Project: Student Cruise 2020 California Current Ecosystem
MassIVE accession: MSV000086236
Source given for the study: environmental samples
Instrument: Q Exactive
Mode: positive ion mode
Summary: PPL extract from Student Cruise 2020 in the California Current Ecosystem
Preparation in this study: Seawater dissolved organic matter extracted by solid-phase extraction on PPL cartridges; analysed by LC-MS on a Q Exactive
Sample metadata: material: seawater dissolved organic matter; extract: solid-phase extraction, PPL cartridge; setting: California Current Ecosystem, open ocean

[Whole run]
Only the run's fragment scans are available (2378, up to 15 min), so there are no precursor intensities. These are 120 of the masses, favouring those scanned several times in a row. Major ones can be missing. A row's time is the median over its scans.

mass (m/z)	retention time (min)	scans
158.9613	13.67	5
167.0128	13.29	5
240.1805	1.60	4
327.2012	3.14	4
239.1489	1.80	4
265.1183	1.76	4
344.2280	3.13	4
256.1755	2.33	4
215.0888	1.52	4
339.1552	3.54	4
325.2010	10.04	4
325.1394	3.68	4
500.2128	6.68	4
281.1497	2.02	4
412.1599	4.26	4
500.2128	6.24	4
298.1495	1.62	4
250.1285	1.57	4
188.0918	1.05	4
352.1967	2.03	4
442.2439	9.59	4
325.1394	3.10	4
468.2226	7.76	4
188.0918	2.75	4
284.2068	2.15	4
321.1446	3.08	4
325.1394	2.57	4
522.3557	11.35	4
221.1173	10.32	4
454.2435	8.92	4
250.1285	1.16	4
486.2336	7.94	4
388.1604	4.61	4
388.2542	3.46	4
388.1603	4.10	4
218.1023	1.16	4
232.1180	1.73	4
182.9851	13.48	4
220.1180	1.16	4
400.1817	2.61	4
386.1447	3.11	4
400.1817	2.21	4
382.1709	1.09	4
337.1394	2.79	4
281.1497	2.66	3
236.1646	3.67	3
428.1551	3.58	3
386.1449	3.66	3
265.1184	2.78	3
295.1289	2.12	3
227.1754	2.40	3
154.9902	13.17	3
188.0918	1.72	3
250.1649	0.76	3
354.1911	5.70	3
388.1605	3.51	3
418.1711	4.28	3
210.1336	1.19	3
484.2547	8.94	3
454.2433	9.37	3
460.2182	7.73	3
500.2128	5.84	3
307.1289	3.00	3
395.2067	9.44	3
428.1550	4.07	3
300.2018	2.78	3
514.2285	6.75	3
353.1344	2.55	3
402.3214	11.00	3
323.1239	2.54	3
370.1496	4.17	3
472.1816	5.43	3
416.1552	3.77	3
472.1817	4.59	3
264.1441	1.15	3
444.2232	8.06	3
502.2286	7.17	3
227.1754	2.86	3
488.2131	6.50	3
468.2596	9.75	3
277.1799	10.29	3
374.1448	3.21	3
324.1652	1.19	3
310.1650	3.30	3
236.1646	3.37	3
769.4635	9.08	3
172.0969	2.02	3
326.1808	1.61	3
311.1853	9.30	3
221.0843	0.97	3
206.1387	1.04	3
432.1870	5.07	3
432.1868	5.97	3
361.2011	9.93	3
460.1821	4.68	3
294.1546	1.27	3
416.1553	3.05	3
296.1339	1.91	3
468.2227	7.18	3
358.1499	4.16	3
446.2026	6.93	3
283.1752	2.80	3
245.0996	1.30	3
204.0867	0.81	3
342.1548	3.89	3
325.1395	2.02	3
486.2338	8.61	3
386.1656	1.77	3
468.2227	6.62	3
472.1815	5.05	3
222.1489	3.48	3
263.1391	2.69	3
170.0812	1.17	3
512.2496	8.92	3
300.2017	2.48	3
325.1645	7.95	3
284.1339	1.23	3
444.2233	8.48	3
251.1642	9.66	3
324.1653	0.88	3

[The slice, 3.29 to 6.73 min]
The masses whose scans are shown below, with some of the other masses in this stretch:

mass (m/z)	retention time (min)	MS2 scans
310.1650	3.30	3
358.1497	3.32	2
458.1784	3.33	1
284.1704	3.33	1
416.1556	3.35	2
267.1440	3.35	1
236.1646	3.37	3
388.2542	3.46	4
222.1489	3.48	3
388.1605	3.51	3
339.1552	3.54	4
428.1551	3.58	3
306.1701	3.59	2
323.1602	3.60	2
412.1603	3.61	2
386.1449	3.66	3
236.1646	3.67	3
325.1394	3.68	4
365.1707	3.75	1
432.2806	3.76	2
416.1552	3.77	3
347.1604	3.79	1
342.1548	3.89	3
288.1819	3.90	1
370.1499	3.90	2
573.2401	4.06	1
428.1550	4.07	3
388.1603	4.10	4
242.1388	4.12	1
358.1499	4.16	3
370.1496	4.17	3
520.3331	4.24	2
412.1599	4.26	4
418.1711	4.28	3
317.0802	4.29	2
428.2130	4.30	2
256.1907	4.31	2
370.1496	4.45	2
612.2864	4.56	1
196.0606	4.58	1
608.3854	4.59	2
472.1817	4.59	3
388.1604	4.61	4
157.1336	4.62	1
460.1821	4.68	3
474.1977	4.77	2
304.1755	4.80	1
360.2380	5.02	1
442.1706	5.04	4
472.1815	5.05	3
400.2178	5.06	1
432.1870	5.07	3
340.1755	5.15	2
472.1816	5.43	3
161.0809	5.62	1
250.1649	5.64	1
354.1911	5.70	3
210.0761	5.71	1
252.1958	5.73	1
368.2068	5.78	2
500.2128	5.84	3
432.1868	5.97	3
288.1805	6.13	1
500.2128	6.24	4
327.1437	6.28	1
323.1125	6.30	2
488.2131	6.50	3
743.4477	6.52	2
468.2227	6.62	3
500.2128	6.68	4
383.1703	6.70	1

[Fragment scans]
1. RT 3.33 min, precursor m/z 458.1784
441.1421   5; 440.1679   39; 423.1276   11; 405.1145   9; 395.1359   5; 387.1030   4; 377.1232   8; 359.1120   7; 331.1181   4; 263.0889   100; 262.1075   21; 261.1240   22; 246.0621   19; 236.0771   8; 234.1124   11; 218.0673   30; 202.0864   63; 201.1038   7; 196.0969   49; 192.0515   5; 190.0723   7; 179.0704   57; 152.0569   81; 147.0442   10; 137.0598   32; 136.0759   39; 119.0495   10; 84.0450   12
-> Likely formula C20H23N7O6 ([M+H]+, ion C20H24N7O6+). Estimated probability 0.90. Likely class: Carboxylic acids and derivatives.
Peak assignments: 440.1679 = C20H22N7O5+; 263.0889 = C10H11N6O3+; 262.1075 = C14H16NO4+; 261.1240 = C14H17N2O3+; 246.0621 = C10H8N5O3+; 234.1124 = C13H16NO3+; 202.0864 = C12H12NO2+; 196.0969 = C10H14NO3+; 179.0704 = C10H11O3+; 152.0569 = C5H6N5O+; 147.0442 = C9H7O2+; 137.0598 = C8H9O2+; 136.0759 = C8H10NO+; 119.0495 = C8H7O+; 84.0450 = C4H6NO+

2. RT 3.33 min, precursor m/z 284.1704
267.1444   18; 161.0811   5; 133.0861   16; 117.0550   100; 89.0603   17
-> Tentatively COC(=O)COCCOCCOCCOCCO (C11H22O7, [M+NH4]+). Estimated probability 0.69.
Peak assignments: 267.1444 = C11H23O7+; 133.0861 = C6H13O3+; 117.0550 = C5H9O3+; 89.0603 = C4H9O2+
Ranked candidates for C11H22O7 [M+NH4]+: COC(=O)COCCOCCOCCOCCO, p=0.69; not listed, p=0.31

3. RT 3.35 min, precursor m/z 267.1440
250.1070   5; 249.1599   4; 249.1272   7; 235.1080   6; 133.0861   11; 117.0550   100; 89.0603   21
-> Comes out with scan 2, and the two masses fit one molecule, C11H22O7, as [M+NH4]+ there and [M+H]+ here. The ion is then C11H23O7+.
Peak assignments: 133.0861 = C6H13O3+; 117.0550 = C5H9O3+; 89.0603 = C4H9O2+
Ranked candidates for C11H22O7 [M+H]+: COC(=O)COCCOCCOCCOCCO, p=0.22; not listed, p=0.78

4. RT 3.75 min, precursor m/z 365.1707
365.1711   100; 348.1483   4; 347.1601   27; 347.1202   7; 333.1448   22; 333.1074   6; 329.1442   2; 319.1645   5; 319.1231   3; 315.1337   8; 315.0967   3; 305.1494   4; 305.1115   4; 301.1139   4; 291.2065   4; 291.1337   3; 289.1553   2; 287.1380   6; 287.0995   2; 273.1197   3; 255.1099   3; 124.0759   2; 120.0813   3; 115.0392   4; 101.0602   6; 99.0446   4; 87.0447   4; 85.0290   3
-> Composition C18H25N2O6+; not identified further. Estimated probability 0.98.
Peak assignments: 365.1711 = C18H25N2O6+ (precursor); 347.1601 = C18H23N2O5+; 333.1448 = C17H21N2O5+; 315.1337 = C17H19N2O4+; 305.1494 = C16H21N2O4+; 291.1337 = C15H19N2O4+; 289.1553 = C16H21N2O3+; 287.1380 = C13H21NO6+•; 124.0759 = C7H10NO+; 120.0813 = C8H10N+; 115.0392 = C5H7O3+; 101.0602 = C5H9O2+; 99.0446 = C5H7O2+; 87.0447 = C4H7O2+; 85.0290 = C4H5O2+

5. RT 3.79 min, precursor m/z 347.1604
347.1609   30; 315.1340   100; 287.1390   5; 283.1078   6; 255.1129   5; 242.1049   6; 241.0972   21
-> Composition C18H23N2O5+; not identified further. Estimated probability 1.00.
Peak assignments: 347.1609 = C18H23N2O5+ (precursor); 315.1340 = C17H19N2O4+; 287.1390 = C16H19N2O3+; 283.1078 = C16H15N2O3+; 255.1129 = C15H15N2O2+; 241.0972 = C14H13N2O2+

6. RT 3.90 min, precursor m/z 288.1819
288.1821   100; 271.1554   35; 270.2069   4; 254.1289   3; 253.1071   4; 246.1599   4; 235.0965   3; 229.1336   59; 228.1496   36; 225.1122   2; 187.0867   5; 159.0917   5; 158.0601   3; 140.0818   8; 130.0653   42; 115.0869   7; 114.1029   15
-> Likely formula C15H21N5O ([M+H]+, ion C15H22N5O+). Estimated probability 0.99.
Peak assignments: 288.1821 = C15H22N5O+ (precursor); 271.1554 = C15H19N4O+; 246.1599 = C14H20N3O+; 229.1336 = C14H17N2O+; 228.1496 = C14H18N3+; 187.0867 = C11H11N2O+; 159.0917 = C10H11N2+; 158.0601 = C10H8NO+; 140.0818 = C6H10N3O+; 130.0653 = C9H8N+; 115.0869 = C5H11N2O+; 114.1029 = C5H12N3+
Ranked candidates for C15H21N5O [M+H]+: NC(N)=NCCCCNC(=O)Cc1c[nH]c2ccccc12, p=0.48; not listed, p=0.52

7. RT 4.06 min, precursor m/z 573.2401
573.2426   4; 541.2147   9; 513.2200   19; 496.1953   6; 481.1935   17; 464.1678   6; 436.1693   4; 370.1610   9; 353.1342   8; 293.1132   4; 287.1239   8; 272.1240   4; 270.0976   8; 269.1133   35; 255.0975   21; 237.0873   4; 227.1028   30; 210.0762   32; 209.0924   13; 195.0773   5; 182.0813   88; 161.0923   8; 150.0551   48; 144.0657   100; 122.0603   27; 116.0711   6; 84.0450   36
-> Composition C24H37N4O12+; not identified further. Estimated probability 0.91.
Peak assignments: 573.2426 = C24H37N4O12+ (precursor); 541.2147 = C23H33N4O11+; 513.2200 = C22H33N4O10+; 481.1935 = C21H29N4O9+; 464.1678 = C21H26N3O9+; 370.1610 = C16H24N3O7+; 353.1342 = C16H21N2O7+; 293.1132 = C14H17N2O5+; 287.1239 = C12H19N2O6+; 272.1240 = C11H18N3O5+; 270.0976 = C12H16NO6+; 269.1133 = C12H17N2O5+; 255.0975 = C11H15N2O5+; 237.0873 = C11H13N2O4+; 227.1028 = C10H15N2O4+; 210.0762 = C10H12NO4+; 209.0924 = C10H13N2O3+; 195.0773 = C9H11N2O3+; 182.0813 = C9H12NO3+; 161.0923 = C6H13N2O3+; 150.0551 = C8H8NO2+; 144.0657 = C6H10NO3+; 122.0603 = C7H8NO+; 116.0711 = C5H10NO2+; 84.0450 = C4H6NO+

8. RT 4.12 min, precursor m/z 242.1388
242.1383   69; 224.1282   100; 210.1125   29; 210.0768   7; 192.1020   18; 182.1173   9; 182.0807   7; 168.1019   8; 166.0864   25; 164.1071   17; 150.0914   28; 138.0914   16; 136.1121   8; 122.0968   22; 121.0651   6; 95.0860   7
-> Likely formula C12H19NO4 ([M+H]+, ion C12H20NO4+). Estimated probability 0.91.
Peak assignments: 242.1383 = C12H20NO4+ (precursor); 224.1282 = C12H18NO3+; 210.1125 = C11H16NO3+; 192.1020 = C11H14NO2+; 182.1173 = C10H16NO2+; 182.0807 = C9H12NO3+; 168.1019 = C9H14NO2+; 166.0864 = C9H12NO2+; 164.1071 = C10H14NO+; 150.0914 = C9H12NO+; 138.0914 = C8H12NO+; 136.1121 = C9H14N+; 122.0968 = C8H12N+; 121.0651 = C8H9O+; 95.0860 = C7H11+

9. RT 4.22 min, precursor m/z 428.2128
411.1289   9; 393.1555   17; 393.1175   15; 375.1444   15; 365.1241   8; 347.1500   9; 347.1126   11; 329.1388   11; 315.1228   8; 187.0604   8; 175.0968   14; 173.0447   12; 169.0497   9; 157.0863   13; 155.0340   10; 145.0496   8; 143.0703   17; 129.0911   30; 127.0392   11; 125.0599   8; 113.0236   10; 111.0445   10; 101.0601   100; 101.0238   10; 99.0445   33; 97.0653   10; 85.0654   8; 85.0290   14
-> Likely formula C17H30O11 ([M+NH4]+, ion C17H34NO11+). Estimated probability 0.93.
Peak assignments: 187.0604 = C8H11O5+; 175.0968 = C8H15O4+; 173.0447 = C7H9O5+; 169.0497 = C8H9O4+; 157.0863 = C8H13O3+; 155.0340 = C7H7O4+; 145.0496 = C6H9O4+; 143.0703 = C7H11O3+; 129.0911 = C7H13O2+; 127.0392 = C6H7O3+; 125.0599 = C7H9O2+; 113.0236 = C5H5O3+; 111.0445 = C6H7O2+; 101.0601 = C5H9O2+; 101.0238 = C4H5O3+; 99.0445 = C5H7O2+; 97.0653 = C6H9O+; 85.0654 = C5H9O+; 85.0290 = C4H5O2+

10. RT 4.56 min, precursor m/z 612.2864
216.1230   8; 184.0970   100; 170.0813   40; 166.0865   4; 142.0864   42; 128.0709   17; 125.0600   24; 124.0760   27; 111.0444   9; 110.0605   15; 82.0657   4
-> Ion formula probably C26H46NO15+. Estimated probability 0.78.
Peak assignments: 216.1230 = C10H18NO4+; 184.0970 = C9H14NO3+; 170.0813 = C8H12NO3+; 166.0865 = C9H12NO2+; 142.0864 = C7H12NO2+; 128.0709 = C6H10NO2+; 125.0600 = C7H9O2+; 124.0760 = C7H10NO+; 111.0444 = C6H7O2+; 110.0605 = C6H8NO+; 82.0657 = C5H8N+

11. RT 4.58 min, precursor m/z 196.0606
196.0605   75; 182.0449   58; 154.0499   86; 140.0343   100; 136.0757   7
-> Likely formula C9H9NO4 ([M+H]+, ion C9H10NO4+). Estimated probability 0.98.
Peak assignments: 196.0605 = C9H10NO4+ (precursor); 182.0449 = C8H8NO4+; 154.0499 = C7H8NO3+; 140.0343 = C6H6NO3+
Ranked candidates for C9H9NO4 [M+H]+: COC(=O)c1cccc(C(=O)OC)n1, p=0.20; not listed, p=0.80

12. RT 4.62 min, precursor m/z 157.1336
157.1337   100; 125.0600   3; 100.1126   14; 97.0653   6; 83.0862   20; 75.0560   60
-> Likely formula C8H16N2O ([M+H]+, ion C8H17N2O+). Estimated probability 0.99.
Peak assignments: 157.1337 = C8H17N2O+ (precursor); 100.1126 = C6H14N+; 97.0653 = C6H9O+; 83.0862 = C6H11+; 75.0560 = C2H7N2O+
Ranked candidates for C8H16N2O [M+H]+: 1-cyclohexyl-3-methylurea, CNC(=O)NC1CCCCC1, p=0.26; 2-amino-N-cyclohexylacetamide, NCC(=O)NC1CCCCC1, p=0.03; not listed, p=0.71

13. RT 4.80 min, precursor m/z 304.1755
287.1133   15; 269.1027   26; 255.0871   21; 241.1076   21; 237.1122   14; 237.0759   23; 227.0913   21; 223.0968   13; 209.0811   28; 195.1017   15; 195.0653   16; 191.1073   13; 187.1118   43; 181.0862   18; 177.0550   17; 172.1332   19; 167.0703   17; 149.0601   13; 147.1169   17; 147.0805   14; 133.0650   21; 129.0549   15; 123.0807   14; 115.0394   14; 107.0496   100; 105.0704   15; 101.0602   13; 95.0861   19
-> Ion formula probably C14H26NO6+. Estimated probability 0.57.
Peak assignments: 241.1076 = C12H17O5+; 237.1122 = C13H17O4+; 227.0913 = C11H15O5+; 223.0968 = C12H15O4+; 209.0811 = C11H13O4+; 195.1017 = C11H15O3+; 191.1073 = C12H15O2+; 187.1118 = C13H15O+; 172.1332 = C9H18NO2+; 167.0703 = C9H11O3+; 149.0601 = C9H9O2+; 147.1169 = C11H15+; 147.0805 = C10H11O+; 133.0650 = C9H9O+; 129.0549 = C6H9O3+; 123.0807 = C8H11O+; 115.0394 = C5H7O3+; 107.0496 = C7H7O+; 105.0704 = C8H9+; 101.0602 = C5H9O2+; 95.0861 = C7H11+

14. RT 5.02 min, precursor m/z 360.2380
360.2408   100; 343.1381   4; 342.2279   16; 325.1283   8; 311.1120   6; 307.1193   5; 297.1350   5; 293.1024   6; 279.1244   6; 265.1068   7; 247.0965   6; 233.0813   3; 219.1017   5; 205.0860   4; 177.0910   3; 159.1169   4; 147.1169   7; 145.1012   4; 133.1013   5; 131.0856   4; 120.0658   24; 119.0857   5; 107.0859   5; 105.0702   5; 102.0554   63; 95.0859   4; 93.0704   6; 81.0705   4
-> Likely formula C18H33NO6 ([M+H]+, ion C18H34NO6+). Estimated probability 0.90.
Peak assignments: 360.2408 = C18H34NO6+ (precursor); 342.2279 = C18H32NO5+; 177.0910 = C11H13O2+; 159.1169 = C12H15+; 147.1169 = C11H15+; 145.1012 = C11H13+; 133.1013 = C10H13+; 131.0856 = C10H11+; 120.0658 = C4H10NO3+; 119.0857 = C9H11+; 107.0859 = C8H11+; 105.0702 = C8H9+; 102.0554 = C4H8NO2+; 95.0859 = C7H11+; 93.0704 = C7H9+; 81.0705 = C6H9+

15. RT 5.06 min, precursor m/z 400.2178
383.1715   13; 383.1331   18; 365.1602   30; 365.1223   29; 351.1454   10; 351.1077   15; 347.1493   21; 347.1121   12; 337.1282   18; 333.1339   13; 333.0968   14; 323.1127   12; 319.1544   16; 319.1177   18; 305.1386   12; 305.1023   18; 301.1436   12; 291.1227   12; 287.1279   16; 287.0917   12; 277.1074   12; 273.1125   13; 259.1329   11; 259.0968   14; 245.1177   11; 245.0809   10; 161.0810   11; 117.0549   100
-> Tentatively COC(=O)COCCOCCOCCOCCOCCOCC(=O)OC or a related isomer (C16H30O10, [M+NH4]+). Some main peaks are unassigned, so the spectrum may be mixed.

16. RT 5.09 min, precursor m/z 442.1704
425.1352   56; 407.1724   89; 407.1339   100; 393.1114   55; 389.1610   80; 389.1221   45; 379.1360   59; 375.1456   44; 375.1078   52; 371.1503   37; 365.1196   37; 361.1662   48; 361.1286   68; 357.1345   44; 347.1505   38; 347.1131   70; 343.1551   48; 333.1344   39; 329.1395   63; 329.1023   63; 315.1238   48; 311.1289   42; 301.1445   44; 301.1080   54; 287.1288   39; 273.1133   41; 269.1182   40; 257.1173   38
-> Likely formula C20H24O10 ([M+NH4]+, ion C20H28NO10+). Estimated probability 0.97.
Peak assignments: 407.1339 = C20H23O9+; 375.1078 = C19H19O8+; 361.1286 = C19H21O7+; 347.1505 = C19H23O6+; 347.1131 = C18H19O7+; 333.1344 = C18H21O6+; 329.1395 = C19H21O5+; 329.1023 = C18H17O6+; 315.1238 = C18H19O5+; 311.1289 = C19H19O4+; 301.1445 = C18H21O4+; 301.1080 = C17H17O5+; 287.1288 = C17H19O4+; 273.1133 = C16H17O4+; 269.1182 = C17H17O3+; 257.1173 = C16H17O3+

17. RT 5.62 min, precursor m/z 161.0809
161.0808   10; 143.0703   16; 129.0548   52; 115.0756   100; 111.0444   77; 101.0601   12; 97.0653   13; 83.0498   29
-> Composition C7H13O4+; not identified further. Estimated probability 1.00.
Peak assignments: 161.0808 = C7H13O4+ (precursor); 143.0703 = C7H11O3+; 129.0548 = C6H9O3+; 115.0756 = C6H11O2+; 111.0444 = C6H7O2+; 101.0601 = C5H9O2+; 97.0653 = C6H9O+; 83.0498 = C5H7O+

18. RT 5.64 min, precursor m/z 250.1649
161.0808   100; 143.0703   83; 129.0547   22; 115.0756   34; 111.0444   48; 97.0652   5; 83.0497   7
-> Likely formula C11H20O5 ([M+NH4]+, ion C11H24NO5+). Estimated probability 0.99.
Peak assignments: 161.0808 = C7H13O4+; 129.0547 = C6H9O3+; 115.0756 = C6H11O2+; 111.0444 = C6H7O2+; 97.0652 = C6H9O+; 83.0497 = C5H7O+
Ranked candidates for C11H20O5 [M+NH4]+: 7-(4-hydroxybutoxy)-7-oxoheptanoic acid, O=C(O)CCCCCC(=O)OCCCCO, p=0.11; 6-O-(4-hydroxybutyl) 1-O-methyl hexanedioate, COC(=O)CCCCC(=O)OCCCCO, p=0.08; not listed, p=0.81

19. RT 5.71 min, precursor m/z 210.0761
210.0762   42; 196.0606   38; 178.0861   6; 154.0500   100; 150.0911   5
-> Likely formula C10H11NO4 ([M+H]+, ion C10H12NO4+). Estimated probability 0.78.
Peak assignments: 210.0762 = C10H12NO4+ (precursor); 196.0606 = C9H10NO4+; 154.0500 = C7H8NO3+

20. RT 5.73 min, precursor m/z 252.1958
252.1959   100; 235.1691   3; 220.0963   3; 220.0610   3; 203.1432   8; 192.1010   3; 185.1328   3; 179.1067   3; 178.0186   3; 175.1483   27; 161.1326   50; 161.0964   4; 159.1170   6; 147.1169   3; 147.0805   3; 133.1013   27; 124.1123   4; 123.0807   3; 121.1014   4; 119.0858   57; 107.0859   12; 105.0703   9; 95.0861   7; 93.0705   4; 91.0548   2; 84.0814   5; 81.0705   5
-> Composition C15H26NO2+; not identified further. Estimated probability 1.00.
Peak assignments: 252.1959 = C15H26NO2+ (precursor); 235.1691 = C15H23O2+; 203.1432 = C14H19O+; 185.1328 = C14H17+; 179.1067 = C11H15O2+; 175.1483 = C13H19+; 161.1326 = C12H17+; 159.1170 = C12H15+; 147.1169 = C11H15+; 133.1013 = C10H13+; 124.1123 = C8H14N+; 123.0807 = C8H11O+; 121.1014 = C9H13+; 119.0858 = C9H11+; 107.0859 = C8H11+; 105.0703 = C8H9+; 95.0861 = C7H11+; 93.0705 = C7H9+; 91.0548 = C7H7+; 84.0814 = C5H10N+; 81.0705 = C6H9+

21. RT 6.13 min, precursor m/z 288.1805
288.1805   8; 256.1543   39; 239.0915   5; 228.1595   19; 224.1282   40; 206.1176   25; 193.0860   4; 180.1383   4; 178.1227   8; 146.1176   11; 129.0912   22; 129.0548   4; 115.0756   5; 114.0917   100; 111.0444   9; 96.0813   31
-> Likely formula C14H25NO5 ([M+H]+, ion C14H26NO5+). Estimated probability 1.00. Likely class: Fatty Acyls.
Peak assignments: 288.1805 = C14H26NO5+ (precursor); 256.1543 = C13H22NO4+; 228.1595 = C12H22NO3+; 224.1282 = C12H18NO3+; 206.1176 = C12H16NO2+; 193.0860 = C11H13O3+; 180.1383 = C11H18NO+; 178.1227 = C11H16NO+; 146.1176 = C7H16NO2+; 129.0912 = C7H13O2+; 129.0548 = C6H9O3+; 115.0756 = C6H11O2+; 114.0917 = C6H12NO+; 111.0444 = C6H7O2+; 96.0813 = C6H10N+
Ranked candidates for C14H25NO5 [M+H]+: COC(=O)CCCCCNC(=O)CCCCCC(=O)O (in silico), p=0.10; COC(=O)CCCCCNC(=O)CCCCC(=O)OC (in silico), p=0.05; not listed, p=0.85

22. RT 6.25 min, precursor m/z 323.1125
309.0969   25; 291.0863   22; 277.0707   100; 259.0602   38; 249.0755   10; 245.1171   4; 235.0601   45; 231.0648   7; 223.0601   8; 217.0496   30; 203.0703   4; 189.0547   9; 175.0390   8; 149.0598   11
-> Composition C16H19O7+; not identified further. Estimated probability 1.00.
Peak assignments: 309.0969 = C15H17O7+; 291.0863 = C15H15O6+; 277.0707 = C14H13O6+; 259.0602 = C14H11O5+; 249.0755 = C13H13O5+; 245.1171 = C15H17O3+; 235.0601 = C12H11O5+; 231.0648 = C13H11O4+; 223.0601 = C11H11O5+; 217.0496 = C12H9O4+; 203.0703 = C12H11O3+; 189.0547 = C11H9O3+; 175.0390 = C10H7O3+; 149.0598 = C9H9O2+

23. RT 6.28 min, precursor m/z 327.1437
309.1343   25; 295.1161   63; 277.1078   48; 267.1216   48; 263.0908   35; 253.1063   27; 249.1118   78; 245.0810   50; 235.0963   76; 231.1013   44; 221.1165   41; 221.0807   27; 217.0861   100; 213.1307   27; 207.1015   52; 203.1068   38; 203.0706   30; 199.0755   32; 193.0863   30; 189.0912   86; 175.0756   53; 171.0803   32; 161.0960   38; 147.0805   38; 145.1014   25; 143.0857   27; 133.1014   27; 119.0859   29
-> Likely formula C16H22O7 ([M+H]+, ion C16H23O7+). Estimated probability 0.90.
Peak assignments: 309.1343 = C16H21O6+; 277.1078 = C15H17O5+; 249.1118 = C14H17O4+; 245.0810 = C14H13O4+; 235.0963 = C13H15O4+; 231.1013 = C14H15O3+; 221.0807 = C12H13O4+; 217.0861 = C13H13O3+; 207.1015 = C12H15O3+; 203.1068 = C13H15O2+; 199.0755 = C13H11O2+; 193.0863 = C11H13O3+; 189.0912 = C12H13O2+; 175.0756 = C11H11O2+; 171.0803 = C12H11O+; 161.0960 = C11H13O+; 147.0805 = C10H11O+; 145.1014 = C11H13+; 143.0857 = C11H11+; 133.1014 = C10H13+; 119.0859 = C9H11+

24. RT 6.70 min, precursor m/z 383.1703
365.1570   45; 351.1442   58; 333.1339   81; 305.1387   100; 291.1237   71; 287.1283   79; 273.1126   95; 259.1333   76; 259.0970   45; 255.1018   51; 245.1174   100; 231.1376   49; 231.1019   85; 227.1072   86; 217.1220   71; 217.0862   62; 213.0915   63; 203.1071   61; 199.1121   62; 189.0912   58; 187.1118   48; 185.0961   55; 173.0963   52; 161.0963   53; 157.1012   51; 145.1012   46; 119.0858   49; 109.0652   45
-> Composition C19H27O8+; not identified further. Estimated probability 1.00.
Peak assignments: 351.1442 = C18H23O7+; 333.1339 = C18H21O6+; 305.1387 = C17H21O5+; 291.1237 = C16H19O5+; 287.1283 = C17H19O4+; 273.1126 = C16H17O4+; 259.1333 = C16H19O3+; 255.1018 = C16H15O3+; 245.1174 = C15H17O3+; 231.1376 = C15H19O2+; 231.1019 = C14H15O3+; 217.1220 = C14H17O2+; 217.0862 = C13H13O3+; 203.1071 = C13H15O2+; 199.1121 = C14H15O+; 189.0912 = C12H13O2+; 187.1118 = C13H15O+; 185.0961 = C13H13O+; 173.0963 = C12H13O+; 161.0963 = C11H13O+; 157.1012 = C12H13+; 145.1012 = C11H13+; 119.0858 = C9H11+; 109.0652 = C7H9O+

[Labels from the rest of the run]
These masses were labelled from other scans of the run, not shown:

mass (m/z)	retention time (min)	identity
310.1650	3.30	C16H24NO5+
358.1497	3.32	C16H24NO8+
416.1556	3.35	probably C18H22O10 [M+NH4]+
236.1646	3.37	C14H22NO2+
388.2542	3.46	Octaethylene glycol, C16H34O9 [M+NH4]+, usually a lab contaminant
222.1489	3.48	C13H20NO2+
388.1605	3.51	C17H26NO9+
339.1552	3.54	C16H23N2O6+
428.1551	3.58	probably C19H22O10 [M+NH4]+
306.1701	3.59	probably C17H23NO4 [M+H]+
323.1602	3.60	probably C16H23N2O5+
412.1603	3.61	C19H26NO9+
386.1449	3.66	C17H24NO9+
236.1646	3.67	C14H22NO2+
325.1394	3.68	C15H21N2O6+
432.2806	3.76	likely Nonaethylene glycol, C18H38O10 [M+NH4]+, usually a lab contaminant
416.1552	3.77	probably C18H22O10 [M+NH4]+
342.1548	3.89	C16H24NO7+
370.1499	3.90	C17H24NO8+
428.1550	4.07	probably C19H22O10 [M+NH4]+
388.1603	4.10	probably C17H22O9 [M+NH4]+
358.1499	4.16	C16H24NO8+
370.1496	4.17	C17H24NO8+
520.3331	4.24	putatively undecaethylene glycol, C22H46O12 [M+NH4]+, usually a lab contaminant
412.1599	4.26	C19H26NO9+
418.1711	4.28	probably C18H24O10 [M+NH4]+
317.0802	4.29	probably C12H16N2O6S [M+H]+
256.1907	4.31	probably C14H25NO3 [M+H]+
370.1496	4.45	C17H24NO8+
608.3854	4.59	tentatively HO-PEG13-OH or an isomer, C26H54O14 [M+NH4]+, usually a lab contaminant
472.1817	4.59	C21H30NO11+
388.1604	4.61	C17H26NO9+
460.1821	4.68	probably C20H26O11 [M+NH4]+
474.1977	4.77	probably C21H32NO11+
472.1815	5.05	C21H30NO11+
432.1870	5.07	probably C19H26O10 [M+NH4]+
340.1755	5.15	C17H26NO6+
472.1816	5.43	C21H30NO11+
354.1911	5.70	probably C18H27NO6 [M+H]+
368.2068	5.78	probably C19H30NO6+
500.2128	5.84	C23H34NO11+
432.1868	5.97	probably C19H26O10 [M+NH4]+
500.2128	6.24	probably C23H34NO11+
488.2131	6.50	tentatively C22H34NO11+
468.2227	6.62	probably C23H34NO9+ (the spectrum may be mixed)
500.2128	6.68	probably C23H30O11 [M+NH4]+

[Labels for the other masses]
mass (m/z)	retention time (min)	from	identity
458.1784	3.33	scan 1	probably C20H23N7O6 [M+H]+
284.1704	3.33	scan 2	tentatively COC(=O)COCCOCCOCCOCCO, C11H22O7 [M+NH4]+, usually a lab contaminant
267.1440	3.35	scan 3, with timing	probably [M+H]+ of the molecule that gives 284.1704 (tentatively COC(=O)COCCOCCOCCOCCO), usually a lab contaminant
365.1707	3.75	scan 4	C18H25N2O6+
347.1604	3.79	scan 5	C18H23N2O5+
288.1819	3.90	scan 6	probably C15H21N5O [M+H]+
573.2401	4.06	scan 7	C24H37N4O12+
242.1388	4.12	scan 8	probably C12H19NO4 [M+H]+
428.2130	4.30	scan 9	probably C17H30O11 [M+NH4]+
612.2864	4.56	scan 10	tentatively C26H46NO15+
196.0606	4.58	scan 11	probably C9H9NO4 [M+H]+
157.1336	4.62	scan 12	probably C8H16N2O [M+H]+
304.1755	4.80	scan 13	tentatively C14H26NO6+
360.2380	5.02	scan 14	probably C18H33NO6 [M+H]+
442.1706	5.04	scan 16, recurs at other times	probably C20H24O10 [M+NH4]+ (perhaps background, or a peak's tail)
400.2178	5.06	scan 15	tentatively COC(=O)COCCOCCOCCOCCOCCOCC(=O)OC or an isomer, C16H30O10 [M+NH4]+ (the spectrum may be mixed), usually a lab contaminant
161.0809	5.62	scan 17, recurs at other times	C7H13O4+ (perhaps background, or a peak's tail)
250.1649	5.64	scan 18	probably C11H20O5 [M+NH4]+
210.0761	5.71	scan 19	probably C10H11NO4 [M+H]+
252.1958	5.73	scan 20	C15H26NO2+
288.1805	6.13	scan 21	probably C14H25NO5 [M+H]+
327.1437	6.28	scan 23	probably C16H22O7 [M+H]+
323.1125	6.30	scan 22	C16H19O7+
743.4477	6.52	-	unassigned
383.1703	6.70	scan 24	C19H27O8+

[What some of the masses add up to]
- At 3.33 min, 2 masses probably come from one molecule, tentatively COC(=O)COCCOCCOCCOCCO (C11H22O7), usually a lab contaminant: 284.1704 [M+NH4]+ and 267.1440 [M+H]+.